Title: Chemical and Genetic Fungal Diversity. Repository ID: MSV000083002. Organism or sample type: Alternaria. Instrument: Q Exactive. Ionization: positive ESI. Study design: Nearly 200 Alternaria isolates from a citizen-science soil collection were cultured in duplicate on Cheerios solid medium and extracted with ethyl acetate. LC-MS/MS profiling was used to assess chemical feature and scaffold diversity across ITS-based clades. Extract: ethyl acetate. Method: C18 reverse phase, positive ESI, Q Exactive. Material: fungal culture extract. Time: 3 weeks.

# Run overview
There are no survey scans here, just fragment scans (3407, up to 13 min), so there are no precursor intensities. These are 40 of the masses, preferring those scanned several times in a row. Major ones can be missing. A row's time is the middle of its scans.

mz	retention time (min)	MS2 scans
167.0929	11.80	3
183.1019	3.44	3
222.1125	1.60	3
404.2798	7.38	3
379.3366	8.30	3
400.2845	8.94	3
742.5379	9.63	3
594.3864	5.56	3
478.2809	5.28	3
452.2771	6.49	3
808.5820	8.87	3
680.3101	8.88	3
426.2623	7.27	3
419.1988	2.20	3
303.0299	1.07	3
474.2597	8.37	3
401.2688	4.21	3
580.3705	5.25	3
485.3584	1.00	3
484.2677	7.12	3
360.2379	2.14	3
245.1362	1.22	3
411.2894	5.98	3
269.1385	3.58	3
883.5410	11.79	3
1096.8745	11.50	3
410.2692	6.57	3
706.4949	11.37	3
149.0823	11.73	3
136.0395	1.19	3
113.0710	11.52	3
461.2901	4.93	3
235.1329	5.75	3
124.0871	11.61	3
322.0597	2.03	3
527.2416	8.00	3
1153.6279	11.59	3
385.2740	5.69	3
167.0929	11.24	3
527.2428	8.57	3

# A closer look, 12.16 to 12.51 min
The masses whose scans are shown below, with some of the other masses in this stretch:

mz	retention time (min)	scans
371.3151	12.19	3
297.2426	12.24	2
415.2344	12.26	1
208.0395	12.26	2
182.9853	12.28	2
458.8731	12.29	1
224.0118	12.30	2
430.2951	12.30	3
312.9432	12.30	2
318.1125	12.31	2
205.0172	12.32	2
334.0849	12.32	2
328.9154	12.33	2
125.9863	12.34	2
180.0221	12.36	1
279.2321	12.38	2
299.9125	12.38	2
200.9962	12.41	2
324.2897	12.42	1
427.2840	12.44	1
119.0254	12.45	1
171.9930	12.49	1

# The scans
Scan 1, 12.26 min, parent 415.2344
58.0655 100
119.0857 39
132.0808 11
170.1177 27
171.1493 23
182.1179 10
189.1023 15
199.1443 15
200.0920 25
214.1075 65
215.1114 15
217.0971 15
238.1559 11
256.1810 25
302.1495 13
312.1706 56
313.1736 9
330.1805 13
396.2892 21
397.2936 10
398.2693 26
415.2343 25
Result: Tentoxin, CC(C)CC1NC(=O)C(C)N(C)C(=O)CNC(=O)C(=Cc2ccccc2)N(C)C1=O or a close isomer (C22H30N4O4, [M+H]+). Class: Carboxylic acids and derivatives.
Possible structures for C22H30N4O4 [M+H]+ (probability): Tentoxin, CC(C)CC1NC(=O)C(C)N(C)C(=O)CNC(=O)C(=Cc2ccccc2)N(C)C1=O, p=36% | CC(C)CC1NC(=O)C(=Cc2ccccc2)N(C)C(=O)CNC(=O)C(C)N(C)C1=O, p=4% | CC(C)CC1NC(=O)CNC(=O)C(=Cc2ccccc2)N(C)C(=O)C(C)N(C)C1=O, p=3% | not listed, p=57%
Fragment ions: 58.0655: C3H8N+ | 119.0857: C9H11+ | 132.0808: C9H10N+ | 170.1177: C9H16NO2+ | 171.1493: C9H19N2O+ | 182.1179: C10H16NO2+ | 189.1023: C11H13N2O+ | 199.1443: C10H19N2O2+ | 200.0920: C9H14NO4+ | 214.1075: C10H16NO4+ | 217.0971: C12H13N2O2+ | 238.1559: C12H20N3O2+ | 256.1810: C16H22N3+ | 302.1495: C16H20N3O3+ | 312.1706: C18H22N3O2+ | 330.1805: C18H24N3O3+ (C4H7NO lost) | 415.2343: precursor

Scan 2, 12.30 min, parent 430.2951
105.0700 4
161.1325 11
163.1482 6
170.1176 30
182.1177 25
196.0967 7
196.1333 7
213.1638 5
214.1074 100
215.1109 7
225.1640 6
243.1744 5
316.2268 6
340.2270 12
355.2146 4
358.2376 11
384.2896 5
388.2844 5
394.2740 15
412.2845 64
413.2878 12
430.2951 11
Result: [M+H]+ of C26H39NO4; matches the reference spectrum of CCC(C)c1c(O)c(C(=O)C2C3C(C)CC(C)CC3C=CC2C2(C)OC2C)c(O)n1C.
Fragment ions: 105.0700: C8H9+ | 161.1325: C12H17+ | 163.1482: C12H19+ | 170.1176: C9H16NO2+ | 182.1177: C10H16NO2+ | 196.0967: C10H14NO3+ | 196.1333: C11H18NO2+ | 213.1638: C16H21+ | 214.1074: C10H16NO4+ | 225.1640: C17H21+ | 243.1744: C17H23O+ | 316.2268: C20H30NO2+ | 340.2270: C22H30NO2+ (C4H10O2 lost) | 358.2376: C22H32NO3+ (C4H8O lost) | 384.2896: C25H38NO2+ (CH2O2 lost) | 388.2844: C24H38NO3+ (C2H2O lost) | 394.2740: C26H36NO2+ (2 H2O lost) | 412.2845: C26H38NO3+ (H2O lost) | 430.2951: precursor

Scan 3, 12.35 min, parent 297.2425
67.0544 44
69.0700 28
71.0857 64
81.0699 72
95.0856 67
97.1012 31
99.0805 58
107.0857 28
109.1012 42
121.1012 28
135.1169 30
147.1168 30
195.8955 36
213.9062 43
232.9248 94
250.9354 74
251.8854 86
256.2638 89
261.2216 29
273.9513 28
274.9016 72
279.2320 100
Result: Ion formula C18H33O3+; adduct and structure open.
Fragment ions: 67.0544: C5H7+ | 69.0700: C5H9+ | 71.0857: C5H11+ | 81.0699: C6H9+ | 95.0856: C7H11+ | 97.1012: C7H13+ | 99.0805: C6H11O+ | 107.0857: C8H11+ | 109.1012: C8H13+ | 121.1012: C9H13+ | 135.1169: C10H15+ | 147.1168: C11H15+ | 261.2216: C18H29O+ (2 H2O lost) | 279.2320: C18H31O2+ (H2O lost)

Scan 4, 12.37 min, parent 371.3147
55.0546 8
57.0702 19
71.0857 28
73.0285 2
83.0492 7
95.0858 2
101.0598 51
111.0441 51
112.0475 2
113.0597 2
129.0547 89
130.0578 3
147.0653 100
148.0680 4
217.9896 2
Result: C22H42O4, seen as [M+H]+. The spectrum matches Di(2-ethylhexyl) adipate, CCCCC(CC)COC(=O)CCCCC(=O)OCC(CC)CCCC (MSI level 2). Belongs to Lipids and lipid-like molecules / Fatty Acyls.
Fragment ions: 55.0546: C4H7+ | 57.0702: C4H9+ | 71.0857: C5H11+ | 83.0492: C5H7O+ | 101.0598: C5H9O2+ | 111.0441: C6H7O2+ | 129.0547: C6H9O3+ | 147.0653: C6H11O4+

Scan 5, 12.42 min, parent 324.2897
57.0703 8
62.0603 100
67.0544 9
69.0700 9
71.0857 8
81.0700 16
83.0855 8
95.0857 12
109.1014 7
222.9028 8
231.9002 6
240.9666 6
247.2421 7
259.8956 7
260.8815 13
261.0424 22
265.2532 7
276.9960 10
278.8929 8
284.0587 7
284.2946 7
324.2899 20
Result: [M+H]+ of NAE 18:2, C20H37NO2 (rule-based lipid annotation).
Fragment ions: 57.0703: C4H9+ | 62.0603: C2H8NO+ | 67.0544: C5H7+ | 69.0700: C5H9+ | 71.0857: C5H11+ | 81.0700: C6H9+ | 83.0855: C6H11+ | 95.0857: C7H11+ | 109.1014: C8H13+ | 247.2421: C18H31+ (C2H7NO2 lost) | 265.2532: C18H33O+ (C2H5NO lost) | 324.2899: precursor

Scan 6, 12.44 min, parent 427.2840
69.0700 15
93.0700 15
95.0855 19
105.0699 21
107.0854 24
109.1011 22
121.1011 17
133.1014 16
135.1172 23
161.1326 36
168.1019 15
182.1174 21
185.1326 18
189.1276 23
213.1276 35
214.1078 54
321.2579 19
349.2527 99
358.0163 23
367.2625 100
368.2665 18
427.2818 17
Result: Ion formula C27H39O4+; adduct and structure open.
Fragment ions: 69.0700: C5H9+ | 93.0700: C7H9+ | 95.0855: C7H11+ | 105.0699: C8H9+ | 107.0854: C8H11+ | 109.1011: C8H13+ | 121.1011: C9H13+ | 133.1014: C10H13+ | 135.1172: C10H15+ | 161.1326: C12H17+ | 185.1326: C14H17+ | 189.1276: C13H17O+ | 213.1276: C15H17O+ | 321.2579: C24H33+ | 349.2527: C25H33O+ (C2H6O3 lost) | 367.2625: C25H35O2+ (C2H4O2 lost) | 427.2818: precursor

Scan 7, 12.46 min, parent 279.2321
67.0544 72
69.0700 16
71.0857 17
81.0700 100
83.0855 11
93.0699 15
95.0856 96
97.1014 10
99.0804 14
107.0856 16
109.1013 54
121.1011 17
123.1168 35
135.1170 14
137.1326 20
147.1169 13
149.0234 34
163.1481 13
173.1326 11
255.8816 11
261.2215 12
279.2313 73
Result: Ion formula C18H31O2+; adduct and structure open. Class: Fatty Acyls.
Fragment ions: 67.0544: C5H7+ | 69.0700: C5H9+ | 71.0857: C5H11+ | 81.0700: C6H9+ | 83.0855: C6H11+ | 93.0699: C7H9+ | 95.0856: C7H11+ | 97.1014: C7H13+ | 99.0804: C6H11O+ | 107.0856: C8H11+ | 109.1013: C8H13+ | 121.1011: C9H13+ | 123.1168: C9H15+ | 135.1170: C10H15+ | 137.1326: C10H17+ | 147.1169: C11H15+ | 163.1481: C12H19+ | 261.2215: C18H29O+ (H2O lost) | 279.2313: precursor

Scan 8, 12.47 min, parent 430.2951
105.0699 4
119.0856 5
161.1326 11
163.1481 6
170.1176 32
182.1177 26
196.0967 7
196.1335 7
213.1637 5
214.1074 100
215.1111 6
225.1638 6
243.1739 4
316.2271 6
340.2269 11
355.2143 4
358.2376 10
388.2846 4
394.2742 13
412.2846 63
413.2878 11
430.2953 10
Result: C26H39NO4, [M+H]+, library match (level 2). SMILES CCC(C)c1c(O)c(C(=O)C2C3C(C)CC(C)CC3C=CC2C2(C)OC2C)c(O)n1C.
Fragment ions: 105.0699: C8H9+ | 119.0856: C9H11+ | 161.1326: C12H17+ | 163.1481: C12H19+ | 170.1176: C9H16NO2+ | 182.1177: C10H16NO2+ | 196.0967: C10H14NO3+ | 196.1335: C11H18NO2+ | 213.1637: C16H21+ | 214.1074: C10H16NO4+ | 225.1638: C17H21+ | 243.1739: C17H23O+ | 316.2271: C20H30NO2+ | 340.2269: C22H30NO2+ (C4H10O2 lost) | 358.2376: C22H32NO3+ (C4H8O lost) | 388.2846: C24H38NO3+ (C2H2O lost) | 394.2742: C26H36NO2+ (2 H2O lost) | 412.2846: C26H38NO3+ (H2O lost) | 430.2953: precursor

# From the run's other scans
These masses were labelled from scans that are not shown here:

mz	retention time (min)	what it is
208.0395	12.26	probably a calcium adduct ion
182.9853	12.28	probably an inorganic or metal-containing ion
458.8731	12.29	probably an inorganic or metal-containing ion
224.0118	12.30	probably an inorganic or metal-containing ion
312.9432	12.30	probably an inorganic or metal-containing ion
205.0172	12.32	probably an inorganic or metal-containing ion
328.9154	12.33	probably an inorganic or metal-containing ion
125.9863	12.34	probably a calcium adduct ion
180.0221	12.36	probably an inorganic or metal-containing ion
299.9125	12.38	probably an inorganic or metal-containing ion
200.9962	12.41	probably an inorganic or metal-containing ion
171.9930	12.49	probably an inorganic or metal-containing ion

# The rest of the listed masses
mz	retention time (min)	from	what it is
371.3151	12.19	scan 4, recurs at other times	putatively Di(2-ethylhexyl) adipate, C22H42O4 [M+H]+, usually a lab contaminant (perhaps background, or a peak's tail)
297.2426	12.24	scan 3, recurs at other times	C18H33O3+ (perhaps background, or a peak's tail)
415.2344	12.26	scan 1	Tentoxin or an isomer, C22H30N4O4 [M+H]+
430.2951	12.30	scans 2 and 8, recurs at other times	putatively CCC(C)c1c(O)c(C(=O)C2C3C(C)CC(C)CC3C=CC2C2(C)OC2C)c(O)n1C, C26H39NO4 [M+H]+ (perhaps background, or a peak's tail)
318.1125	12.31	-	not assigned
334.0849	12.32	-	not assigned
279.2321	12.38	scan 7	C18H31O2+
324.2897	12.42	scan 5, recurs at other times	NAE 18:2, C20H37NO2 [M+H]+ (perhaps background, or a peak's tail)
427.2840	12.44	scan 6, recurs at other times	C27H39O4+ (perhaps background, or a peak's tail)
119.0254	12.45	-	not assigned